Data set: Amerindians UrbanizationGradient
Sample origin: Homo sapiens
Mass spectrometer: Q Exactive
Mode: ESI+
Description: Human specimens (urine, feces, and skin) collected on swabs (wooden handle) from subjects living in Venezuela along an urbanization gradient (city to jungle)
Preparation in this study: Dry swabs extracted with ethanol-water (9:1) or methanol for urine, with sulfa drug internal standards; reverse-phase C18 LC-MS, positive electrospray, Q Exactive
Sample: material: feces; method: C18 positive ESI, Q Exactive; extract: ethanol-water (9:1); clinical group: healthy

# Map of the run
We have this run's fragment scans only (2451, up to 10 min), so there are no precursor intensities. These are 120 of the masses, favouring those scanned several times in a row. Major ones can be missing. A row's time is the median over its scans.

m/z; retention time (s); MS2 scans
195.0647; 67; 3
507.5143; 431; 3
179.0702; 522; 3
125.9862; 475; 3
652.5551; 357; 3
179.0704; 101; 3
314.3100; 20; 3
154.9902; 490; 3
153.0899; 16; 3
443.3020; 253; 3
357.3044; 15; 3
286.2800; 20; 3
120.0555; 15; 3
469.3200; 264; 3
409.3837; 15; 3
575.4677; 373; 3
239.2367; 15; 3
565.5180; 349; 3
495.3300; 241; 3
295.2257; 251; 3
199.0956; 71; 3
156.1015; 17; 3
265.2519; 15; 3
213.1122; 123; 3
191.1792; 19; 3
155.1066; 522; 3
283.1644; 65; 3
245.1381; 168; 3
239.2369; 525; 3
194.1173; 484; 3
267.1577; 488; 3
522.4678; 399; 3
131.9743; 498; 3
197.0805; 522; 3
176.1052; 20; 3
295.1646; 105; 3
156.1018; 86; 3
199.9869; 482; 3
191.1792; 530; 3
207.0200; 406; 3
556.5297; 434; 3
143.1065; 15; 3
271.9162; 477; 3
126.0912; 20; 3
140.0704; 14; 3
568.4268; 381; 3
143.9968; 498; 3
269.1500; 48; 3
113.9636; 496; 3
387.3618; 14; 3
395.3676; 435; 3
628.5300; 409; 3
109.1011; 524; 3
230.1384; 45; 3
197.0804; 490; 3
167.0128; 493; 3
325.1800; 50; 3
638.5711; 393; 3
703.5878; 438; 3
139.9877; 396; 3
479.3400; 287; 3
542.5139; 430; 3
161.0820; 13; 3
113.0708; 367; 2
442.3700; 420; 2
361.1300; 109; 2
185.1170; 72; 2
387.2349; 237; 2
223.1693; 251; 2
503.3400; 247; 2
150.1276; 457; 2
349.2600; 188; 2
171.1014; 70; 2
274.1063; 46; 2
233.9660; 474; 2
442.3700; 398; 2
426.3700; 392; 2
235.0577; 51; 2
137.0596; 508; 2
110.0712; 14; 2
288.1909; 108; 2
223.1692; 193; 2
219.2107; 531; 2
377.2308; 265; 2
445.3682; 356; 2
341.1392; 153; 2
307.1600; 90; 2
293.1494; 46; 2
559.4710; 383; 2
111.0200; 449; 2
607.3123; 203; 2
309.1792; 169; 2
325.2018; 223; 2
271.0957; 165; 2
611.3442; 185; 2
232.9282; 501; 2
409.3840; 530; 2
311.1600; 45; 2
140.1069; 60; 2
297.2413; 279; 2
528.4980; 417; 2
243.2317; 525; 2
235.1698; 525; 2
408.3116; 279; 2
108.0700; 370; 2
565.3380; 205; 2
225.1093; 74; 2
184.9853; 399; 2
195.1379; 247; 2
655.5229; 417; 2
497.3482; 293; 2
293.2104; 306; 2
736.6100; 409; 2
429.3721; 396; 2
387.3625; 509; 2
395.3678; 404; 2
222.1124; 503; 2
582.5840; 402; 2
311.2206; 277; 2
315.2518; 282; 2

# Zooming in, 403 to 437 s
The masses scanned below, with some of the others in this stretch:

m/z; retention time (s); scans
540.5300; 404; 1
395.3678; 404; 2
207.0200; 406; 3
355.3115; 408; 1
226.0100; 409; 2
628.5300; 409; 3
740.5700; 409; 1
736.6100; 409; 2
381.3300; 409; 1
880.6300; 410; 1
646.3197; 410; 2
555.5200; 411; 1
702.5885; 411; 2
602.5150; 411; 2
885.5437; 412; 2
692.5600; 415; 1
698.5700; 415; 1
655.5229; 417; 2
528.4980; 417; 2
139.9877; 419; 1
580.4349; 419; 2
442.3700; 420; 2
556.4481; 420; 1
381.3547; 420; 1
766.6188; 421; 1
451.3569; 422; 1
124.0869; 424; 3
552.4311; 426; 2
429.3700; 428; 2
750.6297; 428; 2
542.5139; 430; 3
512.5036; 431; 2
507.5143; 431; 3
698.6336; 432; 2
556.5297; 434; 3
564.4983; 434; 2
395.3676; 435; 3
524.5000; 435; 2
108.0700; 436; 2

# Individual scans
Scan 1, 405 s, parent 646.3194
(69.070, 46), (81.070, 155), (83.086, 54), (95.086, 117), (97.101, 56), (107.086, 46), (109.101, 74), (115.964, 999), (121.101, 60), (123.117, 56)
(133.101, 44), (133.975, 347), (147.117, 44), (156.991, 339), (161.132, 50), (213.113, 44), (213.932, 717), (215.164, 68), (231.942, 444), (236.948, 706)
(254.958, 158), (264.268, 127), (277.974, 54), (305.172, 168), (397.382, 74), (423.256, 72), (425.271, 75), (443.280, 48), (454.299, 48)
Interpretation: Fragments with one fitting formula: 161.132 C12H17+, 123.117 C9H15+, 109.101 C8H13+, 97.101 C7H13+, 95.086 C7H11+, 83.086 C6H11+, 81.070 C6H9+.

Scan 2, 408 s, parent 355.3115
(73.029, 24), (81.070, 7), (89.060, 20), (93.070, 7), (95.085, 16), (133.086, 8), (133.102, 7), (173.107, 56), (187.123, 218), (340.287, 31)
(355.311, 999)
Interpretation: Tentative composition C24H39N2+. Estimated probability 0.51.
Annotated peaks: 355.311: precursor | 340.287: C23H36N2+• | 187.123: C12H15N2+ | 173.107: C11H13N2+ | 95.085: C7H11+

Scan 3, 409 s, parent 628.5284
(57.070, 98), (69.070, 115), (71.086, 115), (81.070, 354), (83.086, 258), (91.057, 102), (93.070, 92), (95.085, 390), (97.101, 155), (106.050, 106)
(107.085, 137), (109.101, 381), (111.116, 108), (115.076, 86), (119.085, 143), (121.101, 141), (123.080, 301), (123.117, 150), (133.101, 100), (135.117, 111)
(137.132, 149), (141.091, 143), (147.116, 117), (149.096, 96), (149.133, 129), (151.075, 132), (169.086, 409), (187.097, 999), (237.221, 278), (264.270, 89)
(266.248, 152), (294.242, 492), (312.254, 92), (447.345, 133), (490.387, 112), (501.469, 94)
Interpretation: Tentative composition C40H70NO4+. Another ion of the same compound would help confirm this. Estimated probability 0.52.
Annotated peaks: 501.469: C34H61O2+ | 490.387: C30H52NO4+ | 447.345: C28H47O4+ | 312.254: C18H34NO3+ | 294.242: C18H32NO2+ | 266.248: C17H32NO+ | 264.270: C18H34N+ | 237.221: C16H29O+ | 187.097: C9H15O4+ | 169.086: C9H13O3+ | 151.075: C9H11O2+ | 149.133: C11H17+ | 149.096: C10H13O+ | 147.116: C11H15+ | 141.091: C8H13O2+ | 137.132: C10H17+ | 123.117: C9H15+ | 123.080: C8H11O+ | 119.085: C9H11+ | 115.076: C6H11O2+ | 111.116: C8H15+ | 109.101: C8H13+ | 107.085: C8H11+ | 106.050: C3H8NO3+ | 97.101: C7H13+ | 95.085: C7H11+ | 93.070: C7H9+ | 83.086: C6H11+ | 81.070: C6H9+ | 71.086: C5H11+ | 69.070: C5H9+ | 57.070: C4H9+

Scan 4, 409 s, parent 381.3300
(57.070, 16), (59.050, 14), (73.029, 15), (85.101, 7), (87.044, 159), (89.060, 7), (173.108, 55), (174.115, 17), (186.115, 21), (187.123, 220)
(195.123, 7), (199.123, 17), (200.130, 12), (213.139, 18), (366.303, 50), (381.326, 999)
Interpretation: Fragments with one fitting formula: 87.044 C4H7O2+, 73.029 C3H5O2+, 59.050 C3H7O+, 57.070 C4H9+.

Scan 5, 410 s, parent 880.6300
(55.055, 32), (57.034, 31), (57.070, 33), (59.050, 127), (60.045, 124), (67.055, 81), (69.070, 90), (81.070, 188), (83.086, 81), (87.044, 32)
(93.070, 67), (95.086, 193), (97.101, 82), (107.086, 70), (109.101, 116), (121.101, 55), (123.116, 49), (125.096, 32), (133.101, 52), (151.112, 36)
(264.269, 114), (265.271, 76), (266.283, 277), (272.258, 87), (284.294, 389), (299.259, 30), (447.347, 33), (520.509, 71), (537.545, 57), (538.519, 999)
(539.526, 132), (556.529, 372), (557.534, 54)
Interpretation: Neutral losses: C12H20O10 to 556.529. Fragments with one fitting formula: 109.101 C8H13+, 107.086 C8H11+, 97.101 C7H13+, 95.086 C7H11+, 93.070 C7H9+, 83.086 C6H11+, 81.070 C6H9+, 69.070 C5H9+, 67.055 C5H7+, 60.045 C2H6NO+, 59.050 C3H7O+.

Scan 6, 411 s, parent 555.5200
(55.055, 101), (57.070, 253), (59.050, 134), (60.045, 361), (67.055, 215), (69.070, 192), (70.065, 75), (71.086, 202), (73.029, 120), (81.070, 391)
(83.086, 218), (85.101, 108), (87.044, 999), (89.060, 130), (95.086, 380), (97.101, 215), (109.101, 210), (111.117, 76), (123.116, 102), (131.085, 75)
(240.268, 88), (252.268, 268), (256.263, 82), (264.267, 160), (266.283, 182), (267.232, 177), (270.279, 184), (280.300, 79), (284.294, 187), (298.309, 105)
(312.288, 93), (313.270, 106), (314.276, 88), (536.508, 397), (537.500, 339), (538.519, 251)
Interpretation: Fragments with one fitting formula: 131.085 C10H11+, 123.116 C9H15+, 111.117 C8H15+, 109.101 C8H13+, 97.101 C7H13+, 95.086 C7H11+, 89.060 C4H9O2+, 87.044 C4H7O2+, 85.101 C6H13+, 83.086 C6H11+, 81.070 C6H9+, 73.029 C3H5O2+, 71.086 C5H11+, 70.065 C4H8N+, 69.070 C5H9+, 67.055 C5H7+, 60.045 C2H6NO+, 59.050 C3H7O+, 57.070 C4H9+, 55.055 C4H7+.

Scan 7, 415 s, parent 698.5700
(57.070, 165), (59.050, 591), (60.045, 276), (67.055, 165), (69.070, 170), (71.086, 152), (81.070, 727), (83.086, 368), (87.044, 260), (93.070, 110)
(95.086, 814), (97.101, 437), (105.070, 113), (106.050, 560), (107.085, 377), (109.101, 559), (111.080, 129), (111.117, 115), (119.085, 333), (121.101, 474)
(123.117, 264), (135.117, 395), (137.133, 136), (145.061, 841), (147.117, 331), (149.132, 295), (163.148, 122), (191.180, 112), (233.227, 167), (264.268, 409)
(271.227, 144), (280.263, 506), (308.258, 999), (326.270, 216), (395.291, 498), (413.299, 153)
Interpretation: Fragments with one fitting formula: 163.148 C12H19+, 149.132 C11H17+, 147.117 C11H15+, 137.133 C10H17+, 123.117 C9H15+, 119.085 C9H11+, 111.117 C8H15+, 109.101 C8H13+, 107.085 C8H11+, 106.050 C3H8NO3+, 105.070 C8H9+, 97.101 C7H13+, 95.086 C7H11+, 93.070 C7H9+, 87.044 C4H7O2+, 83.086 C6H11+, 81.070 C6H9+, 71.086 C5H11+, 69.070 C5H9+, 67.055 C5H7+, 60.045 C2H6NO+, 59.050 C3H7O+, 57.070 C4H9+.

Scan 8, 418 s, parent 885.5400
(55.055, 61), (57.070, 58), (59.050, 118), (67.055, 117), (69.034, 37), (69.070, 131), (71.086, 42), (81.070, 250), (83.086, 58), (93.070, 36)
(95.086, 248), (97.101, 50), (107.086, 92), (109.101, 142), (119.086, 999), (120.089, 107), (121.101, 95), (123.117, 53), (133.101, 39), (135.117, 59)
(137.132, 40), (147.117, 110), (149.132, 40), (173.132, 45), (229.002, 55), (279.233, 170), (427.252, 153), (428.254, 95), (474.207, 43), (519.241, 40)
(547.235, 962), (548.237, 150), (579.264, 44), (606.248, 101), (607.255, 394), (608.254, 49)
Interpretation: Fragments with one fitting formula: 147.117 C11H15+, 123.117 C9H15+, 119.086 C9H11+, 109.101 C8H13+, 107.086 C8H11+, 97.101 C7H13+, 95.086 C7H11+, 83.086 C6H11+, 81.070 C6H9+, 69.070 C5H9+, 67.055 C5H7+, 59.050 C3H7O+, 57.070 C4H9+, 55.055 C4H7+.

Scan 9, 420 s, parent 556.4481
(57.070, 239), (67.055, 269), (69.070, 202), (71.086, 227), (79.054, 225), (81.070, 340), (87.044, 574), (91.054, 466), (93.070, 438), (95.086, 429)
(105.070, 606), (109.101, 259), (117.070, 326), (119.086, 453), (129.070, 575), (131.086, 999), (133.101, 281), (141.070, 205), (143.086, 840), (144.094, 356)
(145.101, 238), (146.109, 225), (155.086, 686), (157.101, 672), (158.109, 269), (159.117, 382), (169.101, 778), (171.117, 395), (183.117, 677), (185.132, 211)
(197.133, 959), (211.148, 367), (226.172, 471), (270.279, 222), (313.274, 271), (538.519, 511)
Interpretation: Fragments with one fitting formula: 171.117 C13H15+, 169.101 C13H13+, 159.117 C12H15+, 157.101 C12H13+, 155.086 C12H11+, 145.101 C11H13+, 143.086 C11H11+, 141.070 C11H9+, 131.086 C10H11+, 129.070 C10H9+, 119.086 C9H11+, 117.070 C9H9+, 109.101 C8H13+, 105.070 C8H9+, 95.086 C7H11+, 93.070 C7H9+, 91.054 C7H7+, 87.044 C4H7O2+, 81.070 C6H9+, 79.054 C6H7+, 71.086 C5H11+, 69.070 C5H9+, 67.055 C5H7+, 57.070 C4H9+. Possible markers: 91.054 (benzyl or tropylium). Formula candidates: C32H63NO4P+ 0.13.

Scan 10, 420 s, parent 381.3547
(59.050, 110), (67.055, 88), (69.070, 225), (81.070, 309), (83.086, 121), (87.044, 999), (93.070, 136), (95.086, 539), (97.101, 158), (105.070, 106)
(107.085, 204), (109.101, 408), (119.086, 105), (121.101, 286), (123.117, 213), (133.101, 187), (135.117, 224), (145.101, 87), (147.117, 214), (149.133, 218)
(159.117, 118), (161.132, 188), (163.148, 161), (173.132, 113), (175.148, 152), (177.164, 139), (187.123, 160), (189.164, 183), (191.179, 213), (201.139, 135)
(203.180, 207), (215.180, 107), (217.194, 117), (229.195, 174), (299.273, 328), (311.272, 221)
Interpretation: Fragments with one fitting formula: 173.132 C13H17+, 163.148 C12H19+, 161.132 C12H17+, 159.117 C12H15+, 149.133 C11H17+, 147.117 C11H15+, 145.101 C11H13+, 123.117 C9H15+, 119.086 C9H11+, 109.101 C8H13+, 107.085 C8H11+, 105.070 C8H9+, 97.101 C7H13+, 95.086 C7H11+, 93.070 C7H9+, 87.044 C4H7O2+, 83.086 C6H11+, 81.070 C6H9+, 69.070 C5H9+, 67.055 C5H7+, 59.050 C3H7O+.

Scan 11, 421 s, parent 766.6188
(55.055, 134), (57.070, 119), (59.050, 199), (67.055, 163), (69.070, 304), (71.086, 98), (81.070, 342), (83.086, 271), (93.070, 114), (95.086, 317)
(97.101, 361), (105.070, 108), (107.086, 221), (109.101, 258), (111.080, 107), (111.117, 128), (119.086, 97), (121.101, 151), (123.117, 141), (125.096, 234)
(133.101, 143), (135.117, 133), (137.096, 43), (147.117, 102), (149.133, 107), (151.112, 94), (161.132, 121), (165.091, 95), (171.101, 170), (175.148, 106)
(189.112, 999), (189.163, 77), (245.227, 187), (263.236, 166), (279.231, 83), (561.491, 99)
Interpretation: Fragments with one fitting formula: 161.132 C12H17+, 149.133 C11H17+, 147.117 C11H15+, 123.117 C9H15+, 119.086 C9H11+, 111.117 C8H15+, 109.101 C8H13+, 107.086 C8H11+, 105.070 C8H9+, 97.101 C7H13+, 95.086 C7H11+, 93.070 C7H9+, 83.086 C6H11+, 81.070 C6H9+, 71.086 C5H11+, 69.070 C5H9+, 67.055 C5H7+, 59.050 C3H7O+, 57.070 C4H9+, 55.055 C4H7+.

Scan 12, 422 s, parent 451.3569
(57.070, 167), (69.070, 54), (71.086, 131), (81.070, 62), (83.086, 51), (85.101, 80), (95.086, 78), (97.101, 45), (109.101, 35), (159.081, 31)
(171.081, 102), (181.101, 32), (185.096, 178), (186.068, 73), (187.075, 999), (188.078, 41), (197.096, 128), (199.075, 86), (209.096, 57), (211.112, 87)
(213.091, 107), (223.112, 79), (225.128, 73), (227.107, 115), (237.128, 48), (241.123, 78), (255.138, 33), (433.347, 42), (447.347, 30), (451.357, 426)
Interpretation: C31H47O2+; most likely C31H46O2 as [M+H]+. No structure assigned. Estimated probability 0.81. Likely class: Prenol lipids.
Annotated peaks: 451.357: precursor | 433.347: C31H45O+ | 241.123: C16H17O2+ | 237.128: C17H17O+ | 227.107: C15H15O2+ | 225.128: C16H17O+ | 223.112: C16H15O+ | 213.091: C14H13O2+ | 211.112: C15H15O+ | 209.096: C15H13O+ | 199.075: C13H11O2+ | 197.096: C14H13O+ | 187.075: C12H11O2+ | 185.096: C13H13O+ | 171.081: C12H11O+ | 97.101: C7H13+ | 95.086: C7H11+ | 85.101: C6H13+ | 83.086: C6H11+ | 81.070: C6H9+ | 71.086: C5H11+ | 69.070: C5H9+ | 57.070: C4H9+

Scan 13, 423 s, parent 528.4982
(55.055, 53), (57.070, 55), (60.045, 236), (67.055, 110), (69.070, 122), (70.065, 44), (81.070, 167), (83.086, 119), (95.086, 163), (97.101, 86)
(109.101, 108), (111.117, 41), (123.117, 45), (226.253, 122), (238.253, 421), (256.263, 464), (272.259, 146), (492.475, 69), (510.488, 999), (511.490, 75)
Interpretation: C32H66NO4+; most likely C32H65NO4 as [M+H]+. No structure assigned. Estimated probability 0.99. Likely class: Sphingolipids.
Annotated peaks: 510.488: C32H64NO3+ | 492.475: C32H62NO2+ | 272.259: C16H34NO2+ | 256.263: C16H34NO+ | 238.253: C16H32N+ | 226.253: C15H32N+ | 123.117: C9H15+ | 111.117: C8H15+ | 109.101: C8H13+ | 97.101: C7H13+ | 95.086: C7H11+ | 83.086: C6H11+ | 81.070: C6H9+ | 70.065: C4H8N+ | 69.070: C5H9+ | 67.055: C5H7+ | 60.045: C2H6NO+ | 57.070: C4H9+ | 55.055: C4H7+

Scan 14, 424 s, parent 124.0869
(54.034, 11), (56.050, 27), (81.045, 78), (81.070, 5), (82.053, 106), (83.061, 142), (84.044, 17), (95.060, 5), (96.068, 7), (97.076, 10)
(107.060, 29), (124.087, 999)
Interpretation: Composition C6H10N3+; not identified further. Estimated probability 1.00.
Annotated peaks: 124.087: precursor | 107.060: C6H7N2+ | 97.076: C5H9N2+ | 83.061: C4H7N2+ | 81.045: C4H5N2+ | 56.050: C3H6N+ | 54.034: C3H4N+

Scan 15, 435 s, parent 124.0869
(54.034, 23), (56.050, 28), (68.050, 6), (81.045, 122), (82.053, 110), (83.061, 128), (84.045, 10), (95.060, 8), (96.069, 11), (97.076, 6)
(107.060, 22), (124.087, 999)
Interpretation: Composition C6H10N3+; not identified further. Estimated probability 1.00.
Annotated peaks: 124.087: precursor | 107.060: C6H7N2+ | 97.076: C5H9N2+ | 95.060: C5H7N2+ | 83.061: C4H7N2+ | 81.045: C4H5N2+ | 68.050: C4H6N+ | 56.050: C3H6N+ | 54.034: C3H4N+

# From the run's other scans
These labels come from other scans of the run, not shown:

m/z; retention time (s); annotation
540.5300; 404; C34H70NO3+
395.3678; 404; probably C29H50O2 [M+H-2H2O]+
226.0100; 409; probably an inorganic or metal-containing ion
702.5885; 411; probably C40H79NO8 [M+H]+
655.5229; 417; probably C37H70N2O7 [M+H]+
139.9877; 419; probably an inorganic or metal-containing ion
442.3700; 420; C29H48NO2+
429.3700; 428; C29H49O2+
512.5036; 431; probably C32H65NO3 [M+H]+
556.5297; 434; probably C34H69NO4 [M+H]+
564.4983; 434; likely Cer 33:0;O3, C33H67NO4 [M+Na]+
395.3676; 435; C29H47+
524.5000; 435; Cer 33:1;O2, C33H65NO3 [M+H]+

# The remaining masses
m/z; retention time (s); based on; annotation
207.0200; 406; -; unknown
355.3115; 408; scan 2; tentatively C24H39N2+
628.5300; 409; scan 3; tentatively C40H70NO4+
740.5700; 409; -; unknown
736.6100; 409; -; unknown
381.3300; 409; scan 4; unknown
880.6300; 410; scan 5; unknown
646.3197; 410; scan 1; unknown
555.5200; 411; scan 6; unknown
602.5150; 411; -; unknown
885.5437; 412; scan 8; unknown
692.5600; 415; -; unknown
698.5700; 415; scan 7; unknown
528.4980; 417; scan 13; probably C32H65NO4 [M+H]+
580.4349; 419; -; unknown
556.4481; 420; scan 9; unknown
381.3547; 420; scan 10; unknown
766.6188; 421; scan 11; unknown
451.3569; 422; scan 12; probably C31H46O2 [M+H]+
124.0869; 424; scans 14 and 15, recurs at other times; C6H10N3+ (perhaps background, or a peak's tail)
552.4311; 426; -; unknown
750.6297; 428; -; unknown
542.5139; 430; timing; probably [M+H]+ of the molecule that gives 564.4983 (likely Cer 33:0;O3)
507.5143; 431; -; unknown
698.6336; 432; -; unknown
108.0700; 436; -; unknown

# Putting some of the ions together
- At 434 s, 2 masses probably come from one molecule, likely Cer 33:0;O3 (C33H67NO4): 564.4983 [M+Na]+ and 542.5139 [M+H]+.